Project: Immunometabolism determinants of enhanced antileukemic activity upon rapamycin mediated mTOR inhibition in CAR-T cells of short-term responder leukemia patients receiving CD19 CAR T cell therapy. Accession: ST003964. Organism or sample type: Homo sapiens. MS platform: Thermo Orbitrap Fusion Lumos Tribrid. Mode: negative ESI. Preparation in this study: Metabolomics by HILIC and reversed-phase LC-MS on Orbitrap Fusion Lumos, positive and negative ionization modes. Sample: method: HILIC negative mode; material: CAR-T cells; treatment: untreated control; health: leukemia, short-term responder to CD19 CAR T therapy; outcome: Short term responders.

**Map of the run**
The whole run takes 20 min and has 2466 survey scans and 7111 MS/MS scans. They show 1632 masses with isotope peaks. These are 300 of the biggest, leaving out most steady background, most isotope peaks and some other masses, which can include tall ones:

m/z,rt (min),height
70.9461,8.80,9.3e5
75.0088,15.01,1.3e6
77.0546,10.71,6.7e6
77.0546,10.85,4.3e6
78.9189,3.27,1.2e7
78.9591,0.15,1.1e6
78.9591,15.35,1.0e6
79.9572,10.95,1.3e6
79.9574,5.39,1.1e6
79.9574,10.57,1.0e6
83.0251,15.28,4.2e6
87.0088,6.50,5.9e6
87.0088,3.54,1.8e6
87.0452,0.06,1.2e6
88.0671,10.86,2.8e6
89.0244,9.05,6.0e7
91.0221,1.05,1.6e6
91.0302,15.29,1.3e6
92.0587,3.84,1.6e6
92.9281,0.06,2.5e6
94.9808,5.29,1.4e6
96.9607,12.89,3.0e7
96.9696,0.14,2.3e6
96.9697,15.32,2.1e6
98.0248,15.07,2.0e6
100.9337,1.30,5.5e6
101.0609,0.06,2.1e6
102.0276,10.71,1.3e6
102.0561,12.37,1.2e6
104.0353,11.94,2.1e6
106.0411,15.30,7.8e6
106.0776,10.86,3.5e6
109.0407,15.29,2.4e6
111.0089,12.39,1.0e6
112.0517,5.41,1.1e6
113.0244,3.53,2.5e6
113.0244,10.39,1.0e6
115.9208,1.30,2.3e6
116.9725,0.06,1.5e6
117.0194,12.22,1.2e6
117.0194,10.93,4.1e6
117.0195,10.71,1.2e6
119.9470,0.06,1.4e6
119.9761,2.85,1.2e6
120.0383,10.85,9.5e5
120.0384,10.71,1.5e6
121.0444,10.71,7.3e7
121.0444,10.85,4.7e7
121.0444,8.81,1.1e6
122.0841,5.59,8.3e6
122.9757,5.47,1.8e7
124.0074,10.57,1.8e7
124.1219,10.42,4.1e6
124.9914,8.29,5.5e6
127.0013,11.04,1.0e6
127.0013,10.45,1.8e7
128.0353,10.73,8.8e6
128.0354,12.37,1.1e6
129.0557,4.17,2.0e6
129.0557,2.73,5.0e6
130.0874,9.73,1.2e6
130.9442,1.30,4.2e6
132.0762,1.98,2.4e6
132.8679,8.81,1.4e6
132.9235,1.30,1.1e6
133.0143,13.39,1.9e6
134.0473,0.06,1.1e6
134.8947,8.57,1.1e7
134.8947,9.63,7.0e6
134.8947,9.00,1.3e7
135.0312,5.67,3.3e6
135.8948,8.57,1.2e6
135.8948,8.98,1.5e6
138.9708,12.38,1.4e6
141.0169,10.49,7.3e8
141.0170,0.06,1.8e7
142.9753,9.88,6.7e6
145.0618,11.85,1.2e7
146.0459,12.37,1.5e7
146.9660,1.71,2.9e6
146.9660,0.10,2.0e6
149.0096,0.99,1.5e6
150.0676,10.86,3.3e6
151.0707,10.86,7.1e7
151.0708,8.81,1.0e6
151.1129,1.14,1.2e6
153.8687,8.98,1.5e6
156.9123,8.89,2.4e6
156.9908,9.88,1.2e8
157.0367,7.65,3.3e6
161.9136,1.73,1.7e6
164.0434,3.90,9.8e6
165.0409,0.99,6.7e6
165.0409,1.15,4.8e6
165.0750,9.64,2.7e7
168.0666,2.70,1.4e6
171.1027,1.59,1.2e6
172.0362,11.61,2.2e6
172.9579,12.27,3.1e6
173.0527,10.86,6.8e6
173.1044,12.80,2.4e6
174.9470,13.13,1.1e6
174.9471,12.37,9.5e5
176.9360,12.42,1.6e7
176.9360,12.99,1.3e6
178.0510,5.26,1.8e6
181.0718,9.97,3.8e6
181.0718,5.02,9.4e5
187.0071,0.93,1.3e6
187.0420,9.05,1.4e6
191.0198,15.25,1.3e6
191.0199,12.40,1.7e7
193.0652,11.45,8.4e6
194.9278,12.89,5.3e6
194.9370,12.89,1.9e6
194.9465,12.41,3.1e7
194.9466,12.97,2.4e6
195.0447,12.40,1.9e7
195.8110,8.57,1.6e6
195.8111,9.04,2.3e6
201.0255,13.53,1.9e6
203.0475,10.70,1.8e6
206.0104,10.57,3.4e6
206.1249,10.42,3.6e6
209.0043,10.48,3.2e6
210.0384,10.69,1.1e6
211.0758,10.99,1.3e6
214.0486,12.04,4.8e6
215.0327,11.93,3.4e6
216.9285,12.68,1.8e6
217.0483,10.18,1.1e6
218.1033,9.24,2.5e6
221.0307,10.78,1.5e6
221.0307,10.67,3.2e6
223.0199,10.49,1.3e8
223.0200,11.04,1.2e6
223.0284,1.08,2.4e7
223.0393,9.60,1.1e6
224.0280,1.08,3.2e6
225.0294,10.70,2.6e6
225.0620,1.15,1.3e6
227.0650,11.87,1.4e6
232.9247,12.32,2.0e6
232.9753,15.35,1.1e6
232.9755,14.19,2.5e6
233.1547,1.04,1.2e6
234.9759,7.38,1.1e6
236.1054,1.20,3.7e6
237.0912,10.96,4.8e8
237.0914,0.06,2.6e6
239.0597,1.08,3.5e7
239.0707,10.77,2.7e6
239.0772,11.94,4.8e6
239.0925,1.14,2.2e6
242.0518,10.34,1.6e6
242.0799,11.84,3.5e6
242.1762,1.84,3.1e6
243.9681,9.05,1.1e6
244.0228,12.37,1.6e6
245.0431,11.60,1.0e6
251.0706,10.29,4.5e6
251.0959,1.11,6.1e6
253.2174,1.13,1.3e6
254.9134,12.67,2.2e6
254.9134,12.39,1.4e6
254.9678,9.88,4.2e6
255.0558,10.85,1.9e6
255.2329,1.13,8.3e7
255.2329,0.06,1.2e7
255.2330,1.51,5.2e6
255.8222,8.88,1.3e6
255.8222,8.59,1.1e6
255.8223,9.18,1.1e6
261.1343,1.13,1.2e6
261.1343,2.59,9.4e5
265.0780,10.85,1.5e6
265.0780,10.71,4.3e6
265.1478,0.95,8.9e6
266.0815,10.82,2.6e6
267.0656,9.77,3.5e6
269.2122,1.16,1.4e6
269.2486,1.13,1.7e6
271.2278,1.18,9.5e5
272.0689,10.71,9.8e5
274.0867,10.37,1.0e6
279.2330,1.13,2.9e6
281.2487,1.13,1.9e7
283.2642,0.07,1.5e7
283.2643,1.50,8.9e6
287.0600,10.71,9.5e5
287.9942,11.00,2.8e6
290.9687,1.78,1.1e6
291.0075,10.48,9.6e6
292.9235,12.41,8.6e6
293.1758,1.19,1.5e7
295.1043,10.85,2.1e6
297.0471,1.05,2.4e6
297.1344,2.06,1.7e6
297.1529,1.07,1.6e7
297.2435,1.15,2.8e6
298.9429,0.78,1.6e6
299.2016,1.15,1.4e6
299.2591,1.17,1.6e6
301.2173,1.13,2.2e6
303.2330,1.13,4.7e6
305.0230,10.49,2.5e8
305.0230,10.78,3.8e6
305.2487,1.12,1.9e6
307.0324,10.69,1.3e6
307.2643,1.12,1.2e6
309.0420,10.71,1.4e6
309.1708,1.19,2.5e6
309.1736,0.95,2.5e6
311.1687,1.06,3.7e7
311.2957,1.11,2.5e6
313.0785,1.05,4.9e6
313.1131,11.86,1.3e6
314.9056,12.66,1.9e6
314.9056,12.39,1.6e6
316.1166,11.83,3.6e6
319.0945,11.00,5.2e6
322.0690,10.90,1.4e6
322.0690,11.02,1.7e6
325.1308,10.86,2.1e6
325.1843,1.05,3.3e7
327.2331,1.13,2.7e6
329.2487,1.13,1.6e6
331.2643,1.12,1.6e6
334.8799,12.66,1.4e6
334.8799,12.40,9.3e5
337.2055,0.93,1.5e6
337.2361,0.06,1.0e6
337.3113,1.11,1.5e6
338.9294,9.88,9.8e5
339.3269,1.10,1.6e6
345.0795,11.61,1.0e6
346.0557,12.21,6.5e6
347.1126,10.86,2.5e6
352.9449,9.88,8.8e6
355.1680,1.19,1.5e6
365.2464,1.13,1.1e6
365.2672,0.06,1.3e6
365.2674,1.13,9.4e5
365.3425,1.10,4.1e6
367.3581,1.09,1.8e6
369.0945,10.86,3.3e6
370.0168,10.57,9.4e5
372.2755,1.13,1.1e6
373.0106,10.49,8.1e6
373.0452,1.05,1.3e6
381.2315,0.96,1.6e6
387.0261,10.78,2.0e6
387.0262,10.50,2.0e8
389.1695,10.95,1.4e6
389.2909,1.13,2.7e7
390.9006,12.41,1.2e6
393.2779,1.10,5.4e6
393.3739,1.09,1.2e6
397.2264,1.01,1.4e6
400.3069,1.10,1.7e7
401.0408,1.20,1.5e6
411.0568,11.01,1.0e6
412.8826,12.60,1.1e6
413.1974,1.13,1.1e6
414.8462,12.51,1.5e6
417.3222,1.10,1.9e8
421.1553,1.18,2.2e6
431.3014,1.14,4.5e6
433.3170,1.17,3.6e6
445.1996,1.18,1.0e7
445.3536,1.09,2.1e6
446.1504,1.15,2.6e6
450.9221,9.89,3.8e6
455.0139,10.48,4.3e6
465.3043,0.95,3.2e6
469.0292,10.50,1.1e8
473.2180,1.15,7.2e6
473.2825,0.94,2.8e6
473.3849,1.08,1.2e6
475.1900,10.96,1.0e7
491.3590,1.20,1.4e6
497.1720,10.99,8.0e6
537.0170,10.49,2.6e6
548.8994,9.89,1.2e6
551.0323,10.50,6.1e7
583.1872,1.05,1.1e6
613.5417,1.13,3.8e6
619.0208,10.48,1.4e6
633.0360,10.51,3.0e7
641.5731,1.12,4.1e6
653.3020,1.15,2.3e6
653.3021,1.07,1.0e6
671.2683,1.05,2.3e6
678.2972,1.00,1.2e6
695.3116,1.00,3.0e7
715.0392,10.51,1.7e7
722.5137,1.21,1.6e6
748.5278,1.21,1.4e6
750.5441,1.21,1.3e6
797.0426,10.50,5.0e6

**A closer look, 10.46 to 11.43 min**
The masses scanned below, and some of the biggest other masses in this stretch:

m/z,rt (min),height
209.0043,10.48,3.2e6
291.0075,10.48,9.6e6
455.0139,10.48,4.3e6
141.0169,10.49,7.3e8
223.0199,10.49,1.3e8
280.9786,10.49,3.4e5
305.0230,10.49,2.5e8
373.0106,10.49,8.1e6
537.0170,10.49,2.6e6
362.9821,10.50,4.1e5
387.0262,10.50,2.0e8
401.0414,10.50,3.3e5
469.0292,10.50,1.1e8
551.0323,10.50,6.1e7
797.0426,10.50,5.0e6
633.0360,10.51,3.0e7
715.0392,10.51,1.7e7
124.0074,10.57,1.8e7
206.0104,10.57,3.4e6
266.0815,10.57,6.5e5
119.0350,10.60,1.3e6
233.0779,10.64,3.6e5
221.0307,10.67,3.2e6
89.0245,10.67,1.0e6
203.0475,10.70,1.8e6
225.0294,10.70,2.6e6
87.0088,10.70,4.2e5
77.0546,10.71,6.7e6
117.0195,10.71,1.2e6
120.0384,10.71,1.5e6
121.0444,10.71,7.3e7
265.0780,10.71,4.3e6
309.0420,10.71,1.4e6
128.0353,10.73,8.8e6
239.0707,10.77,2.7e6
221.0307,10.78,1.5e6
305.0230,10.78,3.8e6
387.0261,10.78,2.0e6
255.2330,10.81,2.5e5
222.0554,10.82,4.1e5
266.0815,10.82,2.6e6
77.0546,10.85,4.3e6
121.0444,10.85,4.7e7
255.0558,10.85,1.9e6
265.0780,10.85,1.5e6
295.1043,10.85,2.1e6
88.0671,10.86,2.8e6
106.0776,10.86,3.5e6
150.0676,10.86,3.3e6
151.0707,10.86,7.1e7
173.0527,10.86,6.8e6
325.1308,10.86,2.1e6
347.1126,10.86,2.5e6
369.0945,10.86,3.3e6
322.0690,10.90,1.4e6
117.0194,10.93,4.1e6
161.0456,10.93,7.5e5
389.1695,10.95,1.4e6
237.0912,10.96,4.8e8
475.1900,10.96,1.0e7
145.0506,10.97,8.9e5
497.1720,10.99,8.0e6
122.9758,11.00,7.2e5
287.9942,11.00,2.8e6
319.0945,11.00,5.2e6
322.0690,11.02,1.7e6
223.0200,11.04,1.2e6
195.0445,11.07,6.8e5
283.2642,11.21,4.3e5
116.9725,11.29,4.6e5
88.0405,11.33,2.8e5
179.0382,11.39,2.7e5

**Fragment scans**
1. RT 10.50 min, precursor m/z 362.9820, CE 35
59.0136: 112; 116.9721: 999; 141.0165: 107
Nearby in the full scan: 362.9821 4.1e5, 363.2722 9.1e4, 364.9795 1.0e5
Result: Likely salt cluster ion: C8H12O8ClNa4-.

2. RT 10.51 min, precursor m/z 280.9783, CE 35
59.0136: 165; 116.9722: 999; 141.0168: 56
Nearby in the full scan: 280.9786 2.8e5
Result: Likely salt cluster ion: C6H9O6ClNa3-.

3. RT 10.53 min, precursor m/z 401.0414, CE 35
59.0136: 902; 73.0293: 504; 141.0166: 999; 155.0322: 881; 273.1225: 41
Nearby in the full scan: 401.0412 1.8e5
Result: Fragments with one fitting formula: 73.0293 C3H5O2-, 59.0136 C2H3O2-. Formula: undetermined. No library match.

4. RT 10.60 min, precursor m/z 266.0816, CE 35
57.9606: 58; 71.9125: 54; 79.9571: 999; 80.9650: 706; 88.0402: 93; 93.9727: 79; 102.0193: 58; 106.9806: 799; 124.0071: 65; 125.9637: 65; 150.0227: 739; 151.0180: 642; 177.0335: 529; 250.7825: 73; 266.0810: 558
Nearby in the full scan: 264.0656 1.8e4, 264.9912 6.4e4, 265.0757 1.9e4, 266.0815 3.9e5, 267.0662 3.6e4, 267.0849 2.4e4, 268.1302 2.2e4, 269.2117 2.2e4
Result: C8H16N3O5S-; most likely C8H17N3O5S as [M-H]-. No structure assigned.

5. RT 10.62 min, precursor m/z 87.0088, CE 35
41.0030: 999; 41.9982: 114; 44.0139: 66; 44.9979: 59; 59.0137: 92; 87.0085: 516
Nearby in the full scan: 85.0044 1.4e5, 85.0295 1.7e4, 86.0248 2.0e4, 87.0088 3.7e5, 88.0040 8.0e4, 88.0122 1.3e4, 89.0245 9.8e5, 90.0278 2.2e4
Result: The ion is C3H3O3-.

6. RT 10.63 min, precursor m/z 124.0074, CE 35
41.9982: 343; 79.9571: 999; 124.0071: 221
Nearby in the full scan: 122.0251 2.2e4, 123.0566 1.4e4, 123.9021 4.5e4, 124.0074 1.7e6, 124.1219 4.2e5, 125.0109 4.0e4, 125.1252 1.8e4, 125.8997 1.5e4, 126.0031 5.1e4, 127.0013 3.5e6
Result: C2H7NO3S, seen as [M-H]-; assigned to Taurine, NCCS(=O)(=O)O. Class: Organic sulfonic acids and derivatives.
Ranked candidates for C2H7NO3S [M-H]-: Taurine, NCCS(=O)(=O)O 0.91; something else 0.09

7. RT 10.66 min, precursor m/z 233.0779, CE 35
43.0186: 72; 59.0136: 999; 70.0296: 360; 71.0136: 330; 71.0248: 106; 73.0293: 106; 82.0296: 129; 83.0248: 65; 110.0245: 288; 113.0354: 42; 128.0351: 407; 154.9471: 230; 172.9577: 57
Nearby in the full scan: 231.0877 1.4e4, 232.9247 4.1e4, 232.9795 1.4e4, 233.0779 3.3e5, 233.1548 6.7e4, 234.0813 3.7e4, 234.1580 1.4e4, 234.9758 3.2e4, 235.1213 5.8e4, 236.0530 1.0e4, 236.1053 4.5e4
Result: Losses from the precursor: C6H10O5 to 71.0248. C8H13N2O6-; most likely C8H14N2O6 as [M-H]-. No structure assigned.

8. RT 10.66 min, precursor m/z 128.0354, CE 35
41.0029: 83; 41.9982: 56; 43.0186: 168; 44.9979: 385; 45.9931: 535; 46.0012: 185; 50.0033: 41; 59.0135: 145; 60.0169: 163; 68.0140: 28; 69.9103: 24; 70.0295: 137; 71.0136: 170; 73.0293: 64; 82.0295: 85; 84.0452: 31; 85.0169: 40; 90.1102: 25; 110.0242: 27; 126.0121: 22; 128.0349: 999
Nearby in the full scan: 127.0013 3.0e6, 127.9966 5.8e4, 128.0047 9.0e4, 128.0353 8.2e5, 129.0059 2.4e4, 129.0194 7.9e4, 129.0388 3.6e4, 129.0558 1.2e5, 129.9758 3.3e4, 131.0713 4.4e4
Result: The ion is C5H6NO3-.

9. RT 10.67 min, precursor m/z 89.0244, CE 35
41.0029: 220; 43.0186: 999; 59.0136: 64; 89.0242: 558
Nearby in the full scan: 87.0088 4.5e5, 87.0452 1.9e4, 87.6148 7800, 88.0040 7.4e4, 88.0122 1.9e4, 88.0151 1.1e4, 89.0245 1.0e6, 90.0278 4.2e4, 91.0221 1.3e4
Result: The ion is C3H5O3-.

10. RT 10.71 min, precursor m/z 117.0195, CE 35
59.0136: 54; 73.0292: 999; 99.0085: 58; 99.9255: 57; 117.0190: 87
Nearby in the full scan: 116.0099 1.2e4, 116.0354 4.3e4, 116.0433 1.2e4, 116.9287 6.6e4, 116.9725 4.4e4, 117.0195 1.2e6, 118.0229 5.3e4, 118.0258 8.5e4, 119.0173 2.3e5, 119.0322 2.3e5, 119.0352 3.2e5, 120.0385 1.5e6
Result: The ion is C4H5O4-.

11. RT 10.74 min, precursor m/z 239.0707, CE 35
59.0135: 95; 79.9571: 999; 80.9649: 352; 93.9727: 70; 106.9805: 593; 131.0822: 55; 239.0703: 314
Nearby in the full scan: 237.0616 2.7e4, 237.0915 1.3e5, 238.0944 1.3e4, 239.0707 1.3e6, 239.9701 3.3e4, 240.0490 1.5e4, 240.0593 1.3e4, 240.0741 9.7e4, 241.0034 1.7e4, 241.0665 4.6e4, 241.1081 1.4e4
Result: C7H15N2O5S-; most likely C7H16N2O5S as [M-H]-. No structure assigned.

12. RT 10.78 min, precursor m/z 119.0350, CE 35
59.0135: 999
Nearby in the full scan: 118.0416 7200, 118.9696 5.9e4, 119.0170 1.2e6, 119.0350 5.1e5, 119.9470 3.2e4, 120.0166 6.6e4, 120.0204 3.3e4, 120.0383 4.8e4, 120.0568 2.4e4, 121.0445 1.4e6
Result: Losses from the precursor: C2H4O2 to 59.0135. The ion is C4H7O4-. Another ion of the same compound would help confirm this. The spectrum may be mixed.

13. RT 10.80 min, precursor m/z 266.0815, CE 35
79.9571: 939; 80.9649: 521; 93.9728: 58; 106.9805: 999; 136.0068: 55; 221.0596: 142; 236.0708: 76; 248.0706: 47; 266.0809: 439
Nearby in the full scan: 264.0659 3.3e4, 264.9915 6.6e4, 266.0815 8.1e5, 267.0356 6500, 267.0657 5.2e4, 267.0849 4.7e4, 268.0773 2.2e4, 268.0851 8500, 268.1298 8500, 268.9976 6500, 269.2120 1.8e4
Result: C8H16N3O5S-; most likely C8H17N3O5S as [M-H]-. No structure assigned. Class: Carboxylic acids and derivatives.

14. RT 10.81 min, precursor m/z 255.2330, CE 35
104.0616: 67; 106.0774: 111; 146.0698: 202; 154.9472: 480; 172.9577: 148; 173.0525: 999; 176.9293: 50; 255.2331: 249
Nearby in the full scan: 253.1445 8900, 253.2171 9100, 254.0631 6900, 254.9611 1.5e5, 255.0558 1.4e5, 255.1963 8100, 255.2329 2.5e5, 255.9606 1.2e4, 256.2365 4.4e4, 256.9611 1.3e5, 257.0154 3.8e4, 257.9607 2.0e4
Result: The ion is C16H31O2-. This scan alone may not settle the call. Much of the strong signal is not assigned to this ion. The spectrum may be mixed.

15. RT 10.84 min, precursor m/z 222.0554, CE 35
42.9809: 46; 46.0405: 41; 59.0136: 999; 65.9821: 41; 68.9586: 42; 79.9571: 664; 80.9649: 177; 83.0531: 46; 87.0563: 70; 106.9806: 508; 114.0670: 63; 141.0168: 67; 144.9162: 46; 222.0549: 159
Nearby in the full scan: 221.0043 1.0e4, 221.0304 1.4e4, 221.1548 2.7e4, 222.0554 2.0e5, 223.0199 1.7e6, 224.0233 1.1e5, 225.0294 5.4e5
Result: Fragments with one fitting formula: 114.0670 C4H8N3O-, 87.0563 C3H7N2O-, 59.0136 C2H3O2-. Formula candidates: C6H12N3O4S- 0.61. If right, neutral C6H13N3O4S, [M-H]-. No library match.

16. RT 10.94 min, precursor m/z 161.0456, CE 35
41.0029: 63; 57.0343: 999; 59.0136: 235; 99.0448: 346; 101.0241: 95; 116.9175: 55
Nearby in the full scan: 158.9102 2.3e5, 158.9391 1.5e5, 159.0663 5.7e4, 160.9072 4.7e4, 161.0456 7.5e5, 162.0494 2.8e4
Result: Putatively Meglutol (C6H10O5, [M-H]-): CC(O)(CC(=O)O)CC(=O)O

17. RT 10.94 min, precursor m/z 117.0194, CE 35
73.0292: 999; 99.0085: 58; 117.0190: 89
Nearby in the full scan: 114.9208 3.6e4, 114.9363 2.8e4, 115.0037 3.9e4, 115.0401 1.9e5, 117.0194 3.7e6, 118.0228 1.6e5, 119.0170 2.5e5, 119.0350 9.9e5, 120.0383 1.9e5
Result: The ion is C4H5O4-.

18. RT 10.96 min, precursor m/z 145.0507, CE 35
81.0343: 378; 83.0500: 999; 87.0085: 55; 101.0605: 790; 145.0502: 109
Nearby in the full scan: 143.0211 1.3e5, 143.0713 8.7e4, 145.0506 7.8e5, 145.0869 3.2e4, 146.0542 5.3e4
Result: The ion is C6H9O4-. Class: Fatty Acyls.

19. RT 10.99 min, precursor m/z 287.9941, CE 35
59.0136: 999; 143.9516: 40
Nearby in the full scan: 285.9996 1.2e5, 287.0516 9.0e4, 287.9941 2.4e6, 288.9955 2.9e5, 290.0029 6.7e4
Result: Fragments with one fitting formula: 59.0136 C2H3O2-. Formula candidates: C8H8N3O5P2- 0.29. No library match.

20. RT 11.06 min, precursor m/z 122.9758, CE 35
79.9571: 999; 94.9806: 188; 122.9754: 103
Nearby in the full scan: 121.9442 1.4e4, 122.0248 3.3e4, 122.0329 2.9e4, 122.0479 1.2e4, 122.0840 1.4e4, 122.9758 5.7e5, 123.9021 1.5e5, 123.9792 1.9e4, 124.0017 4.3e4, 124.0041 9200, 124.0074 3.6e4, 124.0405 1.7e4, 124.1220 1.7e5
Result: C2H3O4S-; most likely C2H4O4S as [M-H]-. No structure assigned. Class: Organic sulfonic acids and derivatives.
Ranked candidates for C2H4O4S [M-H]-: Sulfoacetaldehyde, O=CCS(=O)(=O)O 0.48; oxirane-2-sulfonic acid, O=S(=O)(O)C1CO1 0.04; something else 0.48

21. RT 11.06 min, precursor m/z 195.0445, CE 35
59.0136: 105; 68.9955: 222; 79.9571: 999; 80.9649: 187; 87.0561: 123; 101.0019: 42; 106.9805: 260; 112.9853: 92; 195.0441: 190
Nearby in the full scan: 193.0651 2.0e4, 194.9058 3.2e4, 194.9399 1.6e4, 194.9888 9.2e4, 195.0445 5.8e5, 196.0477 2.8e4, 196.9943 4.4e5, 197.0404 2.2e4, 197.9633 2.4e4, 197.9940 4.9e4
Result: C5H11N2O4S-; most likely C5H12N2O4S as [M-H]-. No structure assigned.
Ranked candidates for C5H12N2O4S [M-H]-: 2-(2-aminopropanoylamino)ethanesulfonic acid, CC(N)C(=O)NCCS(=O)(=O)O 0.30; CCCN(CCS(=O)(=O)O)N=O (in silico) 0.04; something else 0.66

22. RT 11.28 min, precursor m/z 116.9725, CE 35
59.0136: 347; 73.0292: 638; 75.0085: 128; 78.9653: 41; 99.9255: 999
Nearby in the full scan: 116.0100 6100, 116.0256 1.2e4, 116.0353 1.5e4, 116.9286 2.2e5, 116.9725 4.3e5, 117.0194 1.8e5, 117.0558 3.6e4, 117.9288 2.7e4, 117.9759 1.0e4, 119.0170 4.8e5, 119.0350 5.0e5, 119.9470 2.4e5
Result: Formula: undetermined. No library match. The spectrum may be mixed.

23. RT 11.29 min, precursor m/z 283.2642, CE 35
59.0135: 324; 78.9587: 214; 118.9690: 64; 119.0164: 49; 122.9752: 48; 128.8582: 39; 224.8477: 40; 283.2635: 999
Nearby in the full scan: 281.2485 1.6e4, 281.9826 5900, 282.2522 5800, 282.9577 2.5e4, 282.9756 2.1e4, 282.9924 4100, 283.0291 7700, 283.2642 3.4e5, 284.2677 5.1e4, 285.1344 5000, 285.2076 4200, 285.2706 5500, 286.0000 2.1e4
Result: C18H35O2-; most likely C18H36O2 as [M-H]-. No structure assigned.

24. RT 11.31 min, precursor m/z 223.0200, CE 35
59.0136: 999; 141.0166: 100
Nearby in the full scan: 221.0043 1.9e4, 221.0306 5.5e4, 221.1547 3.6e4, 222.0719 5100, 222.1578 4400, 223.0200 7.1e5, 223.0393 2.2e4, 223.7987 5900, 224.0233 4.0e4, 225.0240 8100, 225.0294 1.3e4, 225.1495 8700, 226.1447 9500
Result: Likely salt cluster ion: C6H9O6Na2-.

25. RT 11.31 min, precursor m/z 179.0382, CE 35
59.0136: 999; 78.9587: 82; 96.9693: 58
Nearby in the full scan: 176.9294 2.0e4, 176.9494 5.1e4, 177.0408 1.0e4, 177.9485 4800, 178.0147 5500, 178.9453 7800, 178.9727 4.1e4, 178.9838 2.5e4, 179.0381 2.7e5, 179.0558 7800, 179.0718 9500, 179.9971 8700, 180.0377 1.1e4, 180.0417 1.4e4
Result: Ion formula probably C6H11O4S-.

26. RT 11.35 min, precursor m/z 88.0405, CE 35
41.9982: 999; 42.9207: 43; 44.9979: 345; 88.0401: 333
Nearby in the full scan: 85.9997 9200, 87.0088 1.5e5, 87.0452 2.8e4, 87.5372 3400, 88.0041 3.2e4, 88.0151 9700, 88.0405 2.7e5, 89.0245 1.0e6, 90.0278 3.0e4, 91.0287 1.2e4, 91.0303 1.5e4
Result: The ion is C3H6NO2-.
Ranked candidates for C3H7NO2 [M-H]-: Alanine, CC(N)C(=O)O 0.14; something else 0.86

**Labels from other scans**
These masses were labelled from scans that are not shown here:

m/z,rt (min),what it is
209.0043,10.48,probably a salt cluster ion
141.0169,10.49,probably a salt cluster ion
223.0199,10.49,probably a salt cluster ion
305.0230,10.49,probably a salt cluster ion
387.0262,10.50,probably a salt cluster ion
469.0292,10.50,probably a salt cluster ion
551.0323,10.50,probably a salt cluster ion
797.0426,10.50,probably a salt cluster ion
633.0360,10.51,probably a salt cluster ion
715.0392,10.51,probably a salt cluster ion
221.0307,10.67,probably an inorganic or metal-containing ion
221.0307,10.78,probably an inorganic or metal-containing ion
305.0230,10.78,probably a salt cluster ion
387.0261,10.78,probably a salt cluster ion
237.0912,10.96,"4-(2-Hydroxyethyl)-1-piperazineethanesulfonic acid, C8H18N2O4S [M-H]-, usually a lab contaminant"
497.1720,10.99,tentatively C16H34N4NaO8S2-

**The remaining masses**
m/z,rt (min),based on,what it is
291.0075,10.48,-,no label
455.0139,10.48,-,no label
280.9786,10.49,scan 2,probably a salt cluster ion
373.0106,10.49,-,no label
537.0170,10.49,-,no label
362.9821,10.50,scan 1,probably a salt cluster ion
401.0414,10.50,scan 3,no label
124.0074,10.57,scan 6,"Taurine, C2H7NO3S [M-H]-"
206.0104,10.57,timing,probably [M-H+CH3COONa]- of the molecule that gives 124.0074 (Taurine)
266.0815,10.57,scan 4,probably C8H17N3O5S [M-H]-
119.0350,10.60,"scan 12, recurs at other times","probably C4H7O4- (the spectrum may be mixed) (perhaps background, or a peak's tail)"
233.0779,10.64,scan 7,probably C8H14N2O6 [M-H]-
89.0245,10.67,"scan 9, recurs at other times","C3H5O3- (perhaps background, or a peak's tail)"
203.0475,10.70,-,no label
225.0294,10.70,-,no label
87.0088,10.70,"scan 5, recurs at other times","C3H3O3- (perhaps background, or a peak's tail)"
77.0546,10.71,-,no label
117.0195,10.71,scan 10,C4H5O4-
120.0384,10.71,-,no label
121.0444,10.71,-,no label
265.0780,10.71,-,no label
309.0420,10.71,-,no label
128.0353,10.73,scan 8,C5H6NO3-
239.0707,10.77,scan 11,probably C7H16N2O5S [M-H]-
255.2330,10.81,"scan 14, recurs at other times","probably C16H31O2- (the spectrum may be mixed) (perhaps background, or a peak's tail)"
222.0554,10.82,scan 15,no label
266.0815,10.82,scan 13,probably C8H17N3O5S [M-H]-
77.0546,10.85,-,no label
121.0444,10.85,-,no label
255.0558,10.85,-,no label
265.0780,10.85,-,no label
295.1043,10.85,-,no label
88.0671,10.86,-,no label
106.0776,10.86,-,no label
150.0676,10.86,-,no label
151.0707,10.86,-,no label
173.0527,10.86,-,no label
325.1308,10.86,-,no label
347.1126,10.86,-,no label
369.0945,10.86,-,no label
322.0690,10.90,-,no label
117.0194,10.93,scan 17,C4H5O4-
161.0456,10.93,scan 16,"putatively Meglutol, C6H10O5 [M-H]-"
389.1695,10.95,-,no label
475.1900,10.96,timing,"probably [2M-H]- of the molecule that gives 237.0912 (C8H18N2O4S), usually a lab contaminant"
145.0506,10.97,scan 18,C6H9O4-
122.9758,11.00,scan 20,probably C2H4O4S [M-H]-
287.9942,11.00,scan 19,no label
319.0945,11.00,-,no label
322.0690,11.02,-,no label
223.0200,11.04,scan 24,probably a salt cluster ion
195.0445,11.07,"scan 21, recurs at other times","probably C5H12N2O4S [M-H]- (perhaps background, or a peak's tail)"
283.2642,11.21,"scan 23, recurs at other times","probably C18H36O2 [M-H]- (perhaps background, or a peak's tail)"
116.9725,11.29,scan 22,no label
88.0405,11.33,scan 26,C3H6NO2-
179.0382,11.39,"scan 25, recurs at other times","tentatively C6H11O4S- (perhaps background, or a peak's tail)"

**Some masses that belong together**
- At 10.57 min, 2 masses probably come from one molecule, Taurine (C2H7NO3S): 124.0074 [M-H]- and 206.0104 [M-H+CH3COONa]-.
- At 10.96 min, 2 masses probably come from one molecule, 4-(2-Hydroxyethyl)-1-piperazineethanesulfonic acid (C8H18N2O4S), usually a lab contaminant: 237.0912 [M-H]- and 475.1900 [2M-H]-.